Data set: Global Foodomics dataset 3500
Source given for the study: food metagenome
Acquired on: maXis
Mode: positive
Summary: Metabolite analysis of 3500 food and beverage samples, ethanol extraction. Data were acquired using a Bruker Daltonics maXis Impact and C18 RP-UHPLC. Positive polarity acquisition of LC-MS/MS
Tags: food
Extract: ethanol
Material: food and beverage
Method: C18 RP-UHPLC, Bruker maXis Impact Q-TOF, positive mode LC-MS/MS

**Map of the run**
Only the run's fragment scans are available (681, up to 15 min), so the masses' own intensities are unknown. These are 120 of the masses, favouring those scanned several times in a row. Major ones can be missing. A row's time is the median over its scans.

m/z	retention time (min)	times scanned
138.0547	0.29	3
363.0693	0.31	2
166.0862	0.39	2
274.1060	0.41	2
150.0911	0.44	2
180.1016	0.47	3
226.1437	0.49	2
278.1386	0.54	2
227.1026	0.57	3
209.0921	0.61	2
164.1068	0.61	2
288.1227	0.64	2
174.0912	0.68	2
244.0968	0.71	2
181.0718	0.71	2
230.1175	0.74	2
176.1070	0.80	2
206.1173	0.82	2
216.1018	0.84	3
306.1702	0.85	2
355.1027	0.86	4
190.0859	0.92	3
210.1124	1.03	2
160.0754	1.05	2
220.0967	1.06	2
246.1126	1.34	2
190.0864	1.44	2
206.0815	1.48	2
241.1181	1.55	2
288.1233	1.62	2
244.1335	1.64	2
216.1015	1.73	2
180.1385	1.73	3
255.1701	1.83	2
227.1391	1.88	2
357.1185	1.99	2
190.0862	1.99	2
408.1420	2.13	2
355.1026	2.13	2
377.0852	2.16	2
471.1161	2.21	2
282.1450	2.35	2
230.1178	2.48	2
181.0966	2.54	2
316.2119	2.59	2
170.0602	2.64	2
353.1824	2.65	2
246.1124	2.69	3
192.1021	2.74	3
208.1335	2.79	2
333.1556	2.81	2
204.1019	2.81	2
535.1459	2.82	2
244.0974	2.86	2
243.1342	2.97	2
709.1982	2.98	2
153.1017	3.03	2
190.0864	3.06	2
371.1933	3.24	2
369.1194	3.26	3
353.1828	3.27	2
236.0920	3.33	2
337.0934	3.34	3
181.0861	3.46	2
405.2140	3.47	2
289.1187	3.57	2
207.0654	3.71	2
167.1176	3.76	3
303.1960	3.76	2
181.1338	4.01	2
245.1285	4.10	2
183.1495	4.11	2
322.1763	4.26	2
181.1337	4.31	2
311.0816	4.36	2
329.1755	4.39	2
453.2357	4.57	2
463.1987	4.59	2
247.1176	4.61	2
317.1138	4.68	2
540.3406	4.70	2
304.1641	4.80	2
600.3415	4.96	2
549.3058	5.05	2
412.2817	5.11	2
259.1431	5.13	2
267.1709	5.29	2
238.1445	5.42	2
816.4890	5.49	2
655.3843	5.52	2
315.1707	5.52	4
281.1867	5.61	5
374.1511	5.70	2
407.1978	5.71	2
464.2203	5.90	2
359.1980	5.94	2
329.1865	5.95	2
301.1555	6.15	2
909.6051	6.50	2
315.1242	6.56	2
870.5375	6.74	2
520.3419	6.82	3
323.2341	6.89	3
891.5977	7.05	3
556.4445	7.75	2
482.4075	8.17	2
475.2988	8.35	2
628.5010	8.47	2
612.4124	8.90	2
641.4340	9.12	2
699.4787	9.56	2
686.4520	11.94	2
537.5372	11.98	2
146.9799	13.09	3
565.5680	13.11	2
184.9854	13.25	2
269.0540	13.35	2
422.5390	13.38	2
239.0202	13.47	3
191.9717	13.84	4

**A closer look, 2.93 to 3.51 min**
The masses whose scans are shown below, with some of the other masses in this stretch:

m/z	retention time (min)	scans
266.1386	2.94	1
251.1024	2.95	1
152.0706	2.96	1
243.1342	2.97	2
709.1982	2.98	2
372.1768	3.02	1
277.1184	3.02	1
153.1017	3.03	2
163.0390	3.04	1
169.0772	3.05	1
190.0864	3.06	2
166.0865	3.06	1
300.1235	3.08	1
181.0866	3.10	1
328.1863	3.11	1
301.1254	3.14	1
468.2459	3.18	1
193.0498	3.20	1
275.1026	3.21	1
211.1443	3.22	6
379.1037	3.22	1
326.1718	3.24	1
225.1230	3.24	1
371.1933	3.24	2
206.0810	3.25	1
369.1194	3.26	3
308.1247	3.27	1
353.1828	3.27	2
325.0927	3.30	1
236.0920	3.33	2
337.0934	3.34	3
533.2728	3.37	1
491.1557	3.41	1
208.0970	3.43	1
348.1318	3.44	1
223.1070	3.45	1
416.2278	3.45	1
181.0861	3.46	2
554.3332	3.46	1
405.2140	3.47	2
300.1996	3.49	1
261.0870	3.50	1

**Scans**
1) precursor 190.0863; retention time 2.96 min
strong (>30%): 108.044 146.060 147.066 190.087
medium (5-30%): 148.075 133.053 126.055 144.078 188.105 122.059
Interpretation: Ion formula C11H12NO2+; adduct and structure open. This scan alone may not settle the call. Confidence 0.96.
Peak assignments: 190.087 C11H12NO2+ precursor; 148.075 C9H10NO+; 146.060 C9H8NO+; 126.055 C6H8NO2+; 122.059 C7H8NO+; 108.044 C6H6NO+

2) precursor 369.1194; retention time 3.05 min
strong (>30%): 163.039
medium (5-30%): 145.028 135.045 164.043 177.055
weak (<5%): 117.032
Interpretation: C17H21O9+; most likely C17H20O9 as [M+H]+. No structure assigned. Confidence 0.98.
Peak assignments: 177.055 C10H9O3+; 163.039 C9H7O3+; 145.028 C9H5O2+; 135.045 C8H7O2+

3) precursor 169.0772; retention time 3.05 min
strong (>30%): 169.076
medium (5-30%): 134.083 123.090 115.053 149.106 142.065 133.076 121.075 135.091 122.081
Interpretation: C11H9N2+; most likely C11H8N2 as [M+H]+. No structure assigned.

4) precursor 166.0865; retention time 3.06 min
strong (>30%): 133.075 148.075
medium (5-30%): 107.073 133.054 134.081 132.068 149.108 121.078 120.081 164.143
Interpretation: C9H12NO2+; most likely C9H11NO2 as [M+H]+. No structure assigned. Much of the strong signal is not assigned to this ion.

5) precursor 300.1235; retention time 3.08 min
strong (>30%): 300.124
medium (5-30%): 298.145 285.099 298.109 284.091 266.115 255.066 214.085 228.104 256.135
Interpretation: Ion formula C17H18NO4+; adduct and structure open.

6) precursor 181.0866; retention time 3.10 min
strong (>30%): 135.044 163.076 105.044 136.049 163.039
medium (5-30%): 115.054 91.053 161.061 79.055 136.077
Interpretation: Ion formula C10H13O3+; adduct and structure open. Confidence 0.99.
Peak assignments: 163.076 C10H11O2+; 135.044 C8H7O2+; 115.054 C9H7+; 79.055 C6H7+
Possible structures for C10H12O3 [M+H]+ (probability): 1-(3,4-Methylenedioxyphenyl)-propane-1-ol, CCC(O)c1ccc2c(c1)OCO2 14%; not listed 86%

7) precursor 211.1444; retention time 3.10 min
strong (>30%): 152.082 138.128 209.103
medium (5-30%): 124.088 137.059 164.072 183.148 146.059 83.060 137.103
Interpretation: Ion formula C11H19N2O2+; adduct and structure open. Confidence 0.91.
Peak assignments: 183.148 C10H19N2O+; 152.082 C9H12O2+•; 138.128 C9H16N+; 137.059 C8H9O2+; 83.060 C4H7N2+

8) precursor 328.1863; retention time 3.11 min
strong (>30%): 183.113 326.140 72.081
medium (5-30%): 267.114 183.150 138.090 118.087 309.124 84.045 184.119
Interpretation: C15H26N3O5+; most likely C15H25N3O5 as [M+H]+. No structure assigned. Confidence 0.79.
Peak assignments: 183.150 C10H19N2O+; 183.113 C9H15N2O2+; 138.090 C8H12NO+; 118.087 C5H12NO2+; 84.045 C4H6NO+; 72.081 C4H10N+
Possible structures for C15H25N3O5 [M+H]+ (probability): CC(C)C(NC(=O)C(NC(=O)C1CCC(=O)N1)C(C)C)C(=O)O (in silico) 11%; not listed 89%

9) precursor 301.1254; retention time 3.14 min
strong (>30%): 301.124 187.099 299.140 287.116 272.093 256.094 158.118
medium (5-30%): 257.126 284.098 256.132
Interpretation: Neutral losses: NH3 to 284.098. By mass alone: 158.118 C8H16NO2+.

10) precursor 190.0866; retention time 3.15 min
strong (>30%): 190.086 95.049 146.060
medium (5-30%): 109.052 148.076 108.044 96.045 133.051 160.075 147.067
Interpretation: Ion formula C11H12NO2+; adduct and structure open. Confidence 0.98.
Peak assignments: 190.086 C11H12NO2+ precursor; 160.075 C10H10NO+; 148.076 C9H10NO+; 147.067 C9H9NO+•; 146.060 C9H8NO+; 133.051 C8H7NO+•; 109.052 C6H7NO+•; 108.044 C6H6NO+; 96.045 C5H6NO+; 95.049 C6H7O+

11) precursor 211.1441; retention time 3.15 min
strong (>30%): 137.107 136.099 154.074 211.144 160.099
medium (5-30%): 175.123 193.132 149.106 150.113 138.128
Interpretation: C11H19N2O2+; most likely C11H18N2O2 as [M+H]+. No structure assigned. Confidence 0.95.
Peak assignments: 211.144 C11H19N2O2+ precursor; 193.132 C11H17N2O+; 175.123 C11H15N2+; 160.099 C10H12N2+•; 154.074 C7H10N2O2+•; 149.106 C9H13N2+; 138.128 C9H16N+; 137.107 C8H13N2+; 136.099 C8H12N2+•

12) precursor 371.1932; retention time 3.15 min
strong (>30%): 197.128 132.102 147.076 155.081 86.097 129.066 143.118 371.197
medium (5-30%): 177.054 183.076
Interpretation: Best ion formula, uncertain: C16H27N4O6+. Confidence 0.73.
Peak assignments: 197.128 C10H17N2O2+; 183.076 C8H11N2O3+; 177.054 C10H9O3+; 155.081 C7H11N2O2+; 147.076 C5H11N2O3+; 143.118 C7H15N2O+; 132.102 C6H14NO2+; 129.066 C5H9N2O2+; 86.097 C5H12N+

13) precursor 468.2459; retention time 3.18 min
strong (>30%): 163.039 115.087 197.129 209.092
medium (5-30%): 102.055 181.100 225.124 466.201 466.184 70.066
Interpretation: By mass alone: 115.087 C5H11N2O+, 102.055 C4H8NO2+, 70.066 C4H8N+.

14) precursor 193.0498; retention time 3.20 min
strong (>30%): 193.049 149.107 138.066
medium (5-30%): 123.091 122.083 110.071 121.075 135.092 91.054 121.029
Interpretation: C10H9O4+; most likely C10H8O4 as [M+H]+. No structure assigned. Much of the strong signal is not assigned to this ion.

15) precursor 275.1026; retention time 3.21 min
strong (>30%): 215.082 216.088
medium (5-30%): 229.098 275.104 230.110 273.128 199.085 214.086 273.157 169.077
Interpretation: C14H15N2O4+; most likely C14H14N2O4 as [M+H]+. No structure assigned. Confidence 0.82.
Peak assignments: 275.104 C14H15N2O4+ precursor; 229.098 C13H13N2O2+; 215.082 C12H11N2O2+; 214.086 C13H12NO2+; 199.085 C12H11N2O+

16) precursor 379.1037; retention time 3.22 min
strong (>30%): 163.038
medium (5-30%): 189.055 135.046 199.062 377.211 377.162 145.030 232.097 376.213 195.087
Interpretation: Ion formula C18H19O9+; adduct and structure open. This scan alone may not settle the call. Confidence 0.94.
Peak assignments: 189.055 C11H9O3+; 163.038 C9H7O3+
Possible structures for C18H20O10 [M+H-H2O]+ (probability): CC(=O)OC1C(O)CC(O)(C(=O)O)CC1OC(=O)C=Cc1ccc(O)c(O)c1 11%; CC(=O)OC1CC(O)(C(=O)O)CC(OC(=O)C=Cc2ccc(O)c(O)c2)C1O 9%; not listed 80%

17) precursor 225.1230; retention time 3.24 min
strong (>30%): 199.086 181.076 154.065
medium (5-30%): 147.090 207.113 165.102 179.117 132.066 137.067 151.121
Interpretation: Neutral losses: H2O to 207.113, CH2O2 to 179.117, C2H4O2 to 165.102, C2H2O3 to 151.121. By mass alone: 132.066 C5H10NO3+.

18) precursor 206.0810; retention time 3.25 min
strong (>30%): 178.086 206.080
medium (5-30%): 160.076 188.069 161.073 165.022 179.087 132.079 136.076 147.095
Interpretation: Ion formula C11H12NO3+; adduct and structure open. Confidence 0.91.
Peak assignments: 206.080 C11H12NO3+ precursor; 178.086 C10H12NO2+; 160.076 C10H10NO+; 136.076 C8H10NO+

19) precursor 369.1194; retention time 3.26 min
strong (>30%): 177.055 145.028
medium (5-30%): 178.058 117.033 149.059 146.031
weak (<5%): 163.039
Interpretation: [M+H]+ of C17H20O9: 3-O-Feruloylquinic acid, COc1cc(C=CC(=O)OC2CC(O)(C(=O)O)CC(O)C2O)ccc1O, or an isomer much like it. Confidence 0.96.
Peak assignments: 177.055 C10H9O3+; 149.059 C9H9O2+; 145.028 C9H5O2+; 117.033 C8H5O+
Possible structures for C17H20O9 [M+H]+ (probability): 3-O-Feruloylquinic acid, COc1cc(C=CC(=O)OC2CC(O)(C(=O)O)CC(O)C2O)ccc1O 36%; COc1ccc(C=CC(=O)OC2CC(O)(C(=O)O)CC(O)C2O)cc1O 8%; 4-Feruloylquinic acid, COc1cc(C=CC(=O)OC2C(O)CC(O)(C(=O)O)CC2O)ccc1O 4%; not listed 52%

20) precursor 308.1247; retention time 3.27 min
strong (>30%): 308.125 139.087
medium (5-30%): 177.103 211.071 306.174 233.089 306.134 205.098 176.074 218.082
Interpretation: Best ion formula, uncertain: C14H18N3O5+. Confidence 0.61.
Peak assignments: 308.125 C14H18N3O5+ precursor; 218.082 C12H12NO3+; 211.071 C9H11N2O4+; 177.103 C10H13N2O+; 139.087 C7H11N2O+

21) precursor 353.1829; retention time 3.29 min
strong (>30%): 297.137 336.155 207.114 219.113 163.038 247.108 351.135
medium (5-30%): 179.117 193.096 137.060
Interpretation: Neutral losses: NH3 to 336.155. By mass alone: 137.060 C8H9O2+. Candidate ion formulas, none certain: C19H26N2NaO3+, score 0.09.

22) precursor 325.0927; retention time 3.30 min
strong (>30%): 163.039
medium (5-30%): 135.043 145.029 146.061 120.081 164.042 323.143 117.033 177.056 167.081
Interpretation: Neutral losses: C6H10O5 to 163.039, C6H12O6 to 145.029. By mass alone: 120.081 C8H10N+.

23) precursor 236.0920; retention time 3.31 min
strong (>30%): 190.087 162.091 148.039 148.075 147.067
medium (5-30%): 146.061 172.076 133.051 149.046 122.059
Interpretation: C12H14NO4+; most likely C12H13NO4 as [M+H]+. No structure assigned. Confidence 0.94.
Peak assignments: 190.087 C11H12NO2+; 172.076 C11H10NO+; 162.091 C10H12NO+; 148.075 C9H10NO+; 148.039 C8H6NO2+; 147.067 C9H9NO+•; 146.061 C9H8NO+

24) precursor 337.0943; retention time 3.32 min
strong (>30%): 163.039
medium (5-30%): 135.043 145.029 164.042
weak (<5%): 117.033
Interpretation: C16H17O8+; most likely C16H16O8 as [M+H]+. No structure assigned. Confidence 0.81.
Peak assignments: 163.039 C9H7O3+; 145.029 C9H5O2+; 135.043 C8H7O2+
Possible structures for C16H16O8 [M+H]+ (probability): Dactylifric acid, O=C(C=Cc1ccc(O)c(O)c1)OC1C=C(C(=O)O)CC(O)C1O 14%; 3-Caffeoylquinic acid lactone, O=C(C=Cc1ccc(O)c(O)c1)OC1CC2(O)CC(OC2=O)C1O 9%; 4-o-caffeoylshikimic acid, O=C(C=Cc1ccc(O)c(O)c1)OC1C(O)C=C(C(=O)O)CC1O 7%; O=C(C=Cc1ccc(O)c(O)c1)OC12CC(O)C(O)C(C1)OC2=O 5%; not listed 65%

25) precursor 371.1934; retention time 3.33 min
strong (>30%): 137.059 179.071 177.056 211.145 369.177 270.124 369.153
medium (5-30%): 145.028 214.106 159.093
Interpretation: Best ion formula, uncertain: C16H27N4O6+. This scan alone may not settle the call. Confidence 0.67.
Peak assignments: 270.124 C15H16N3O2+; 211.145 C11H19N2O2+; 179.071 C10H11O3+; 145.028 C9H5O2+; 137.059 C8H9O2+

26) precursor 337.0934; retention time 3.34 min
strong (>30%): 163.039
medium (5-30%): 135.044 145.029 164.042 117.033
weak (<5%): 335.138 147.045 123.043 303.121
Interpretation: Ion formula C16H17O8+; adduct and structure open. Confidence 1.00.
Peak assignments: 163.039 C9H7O3+; 145.029 C9H5O2+; 135.044 C8H7O2+; 117.033 C8H5O+

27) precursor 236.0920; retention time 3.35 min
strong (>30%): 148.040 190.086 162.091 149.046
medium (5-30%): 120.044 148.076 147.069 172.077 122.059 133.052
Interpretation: C12H14NO4+; most likely C12H13NO4 as [M+H]+. No structure assigned. Confidence 0.97.
Peak assignments: 190.086 C11H12NO2+; 162.091 C10H12NO+; 148.076 C9H10NO+; 148.040 C8H6NO2+; 133.052 C8H7NO+•; 122.059 C7H8NO+; 120.044 C7H6NO+

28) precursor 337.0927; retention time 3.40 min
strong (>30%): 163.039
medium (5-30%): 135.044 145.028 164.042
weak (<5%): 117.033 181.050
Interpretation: C16H17O8+; most likely C16H16O8 as [M+H]+. No structure assigned. Confidence 0.81. Likely class: Cinnamic acids and derivatives.
Peak assignments: 163.039 C9H7O3+; 145.028 C9H5O2+; 135.044 C8H7O2+
Possible structures for C16H16O8 [M+H]+ (probability): Dactylifric acid, O=C(C=Cc1ccc(O)c(O)c1)OC1C=C(C(=O)O)CC(O)C1O 14%; 3-Caffeoylquinic acid lactone, O=C(C=Cc1ccc(O)c(O)c1)OC1CC2(O)CC(OC2=O)C1O 9%; 4-o-caffeoylshikimic acid, O=C(C=Cc1ccc(O)c(O)c1)OC1C(O)C=C(C(=O)O)CC1O 7%; O=C(C=Cc1ccc(O)c(O)c1)OC12CC(O)C(O)C(C1)OC2=O 5%; not listed 65%

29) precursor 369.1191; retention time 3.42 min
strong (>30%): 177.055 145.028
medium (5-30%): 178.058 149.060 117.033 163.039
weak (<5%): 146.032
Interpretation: [M+H]+ of C17H20O9: 3-O-Feruloylquinic acid, COc1cc(C=CC(=O)OC2CC(O)(C(=O)O)CC(O)C2O)ccc1O, or an isomer much like it. Confidence 0.97.
Peak assignments: 177.055 C10H9O3+; 163.039 C9H7O3+; 149.060 C9H9O2+; 145.028 C9H5O2+; 117.033 C8H5O+
Possible structures for C17H20O9 [M+H]+ (probability): 3-O-Feruloylquinic acid, COc1cc(C=CC(=O)OC2CC(O)(C(=O)O)CC(O)C2O)ccc1O 36%; COc1ccc(C=CC(=O)OC2CC(O)(C(=O)O)CC(O)C2O)cc1O 8%; 4-Feruloylquinic acid, COc1cc(C=CC(=O)OC2C(O)CC(O)(C(=O)O)CC2O)ccc1O 4%; not listed 52%

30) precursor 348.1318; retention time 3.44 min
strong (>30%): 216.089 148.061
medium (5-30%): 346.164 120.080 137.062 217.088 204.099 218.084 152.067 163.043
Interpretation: Likely Kinetin Riboside, OCC1OC(n2cnc3c(NCc4ccco4)ncnc32)C(O)C1O or a close isomer (C15H17N5O5, [M+H]+). Confidence 0.75.
Peak assignments: 152.067 C3H10N3O4+; 148.061 C6H6N5+; 120.080 C8H10N+
Possible structures for C15H17N5O5 [M+H]+ (probability): Kinetin Riboside, OCC1OC(n2cnc3c(NCc4ccco4)ncnc32)C(O)C1O 43%; OCC1OC(n2cnc3c(NCc4ccoc4)ncnc32)C(O)C1O 4%; not listed 53%

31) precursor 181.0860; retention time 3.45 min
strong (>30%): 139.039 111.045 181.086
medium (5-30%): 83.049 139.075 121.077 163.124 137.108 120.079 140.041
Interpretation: C10H13O3+; most likely C10H12O3 as [M+H]+. No structure assigned. Confidence 0.92.
Peak assignments: 181.086 C10H13O3+ precursor; 139.075 C8H11O2+; 139.039 C7H7O3+; 111.045 C6H7O2+; 83.049 C5H7O+

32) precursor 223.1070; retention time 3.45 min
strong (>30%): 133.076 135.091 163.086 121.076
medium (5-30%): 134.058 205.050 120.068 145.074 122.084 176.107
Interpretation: Best ion formula, uncertain: C11H15N2O3+. The call may need more than this one scan. Confidence 0.69.
Peak assignments: 163.086 C9H11N2O+; 135.091 C8H11N2+; 133.076 C8H9N2+; 122.084 C7H10N2+•; 121.076 C7H9N2+; 120.068 C7H8N2+•
Possible structures for C11H14N2O3 [M+H]+ (probability): CC(N)=NC(Cc1ccc(O)cc1)C(=O)O (in silico) 12%; not listed 88%

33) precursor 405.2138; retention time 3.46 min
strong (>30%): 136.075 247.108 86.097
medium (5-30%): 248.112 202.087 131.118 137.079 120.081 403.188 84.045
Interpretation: C20H29N4O5+; most likely C20H28N4O5 as [M+H]+. No structure assigned. Confidence 0.95.
Peak assignments: 247.108 C13H15N2O3+; 202.087 C12H12NO2+; 136.075 C8H10NO+; 131.118 C6H15N2O+; 120.081 C8H10N+; 86.097 C5H12N+; 84.045 C4H6NO+

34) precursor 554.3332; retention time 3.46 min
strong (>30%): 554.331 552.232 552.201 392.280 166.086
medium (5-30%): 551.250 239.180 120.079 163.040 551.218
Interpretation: Neutral losses: C6H10O5 to 392.280.

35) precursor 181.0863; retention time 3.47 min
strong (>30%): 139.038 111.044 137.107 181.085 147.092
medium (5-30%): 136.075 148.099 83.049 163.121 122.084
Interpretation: Neutral losses: C3H6 to 139.038. By mass alone: 111.044 C6H7O2+.

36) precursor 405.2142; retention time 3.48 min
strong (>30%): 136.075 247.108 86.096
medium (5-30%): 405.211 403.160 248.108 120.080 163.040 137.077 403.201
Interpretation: C20H29N4O5+; most likely C20H28N4O5 as [M+H]+. No structure assigned. Confidence 0.92.
Peak assignments: 405.211 C20H29N4O5+ precursor; 247.108 C13H15N2O3+; 136.075 C8H10NO+; 120.080 C8H10N+; 86.096 C5H12N+

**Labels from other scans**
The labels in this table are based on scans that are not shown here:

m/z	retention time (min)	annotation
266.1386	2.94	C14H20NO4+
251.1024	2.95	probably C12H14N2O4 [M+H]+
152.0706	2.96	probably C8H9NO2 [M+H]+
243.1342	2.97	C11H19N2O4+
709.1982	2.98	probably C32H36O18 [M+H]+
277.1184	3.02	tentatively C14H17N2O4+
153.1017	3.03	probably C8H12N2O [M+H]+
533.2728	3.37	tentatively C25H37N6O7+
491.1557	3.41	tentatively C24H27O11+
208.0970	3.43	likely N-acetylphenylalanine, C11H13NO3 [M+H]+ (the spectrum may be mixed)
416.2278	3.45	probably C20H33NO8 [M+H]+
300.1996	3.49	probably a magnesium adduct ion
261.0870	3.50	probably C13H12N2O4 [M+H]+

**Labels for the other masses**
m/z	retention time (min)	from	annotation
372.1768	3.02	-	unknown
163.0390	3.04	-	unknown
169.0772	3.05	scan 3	probably C11H8N2 [M+H]+
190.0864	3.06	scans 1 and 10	probably C11H12NO2+
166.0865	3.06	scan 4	probably C9H11NO2 [M+H]+ (the spectrum may be mixed)
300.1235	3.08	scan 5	probably C17H18NO4+
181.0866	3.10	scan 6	C10H13O3+
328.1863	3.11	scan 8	probably C15H25N3O5 [M+H]+
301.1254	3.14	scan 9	unknown
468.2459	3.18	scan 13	unknown
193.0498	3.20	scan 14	probably C10H8O4 [M+H]+ (the spectrum may be mixed)
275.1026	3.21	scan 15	probably C14H14N2O4 [M+H]+
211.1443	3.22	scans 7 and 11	probably C11H18N2O2 [M+H]+
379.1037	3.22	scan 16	probably C18H19O9+
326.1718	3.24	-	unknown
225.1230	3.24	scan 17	unknown
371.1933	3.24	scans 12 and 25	tentatively C16H27N4O6+
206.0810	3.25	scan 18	C11H12NO3+
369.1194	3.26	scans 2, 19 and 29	3-O-Feruloylquinic acid or an isomer, C17H20O9 [M+H]+
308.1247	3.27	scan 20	tentatively C14H18N3O5+
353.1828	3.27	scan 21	unknown
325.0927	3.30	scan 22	unknown
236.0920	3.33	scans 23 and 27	probably C12H13NO4 [M+H]+
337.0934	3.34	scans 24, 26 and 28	probably C16H16O8 [M+H]+
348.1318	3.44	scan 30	likely Kinetin Riboside or an isomer, C15H17N5O5 [M+H]+
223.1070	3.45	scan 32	tentatively C11H15N2O3+
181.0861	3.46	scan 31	probably C10H12O3 [M+H]+
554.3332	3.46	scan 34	unknown
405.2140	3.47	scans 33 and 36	probably C20H28N4O5 [M+H]+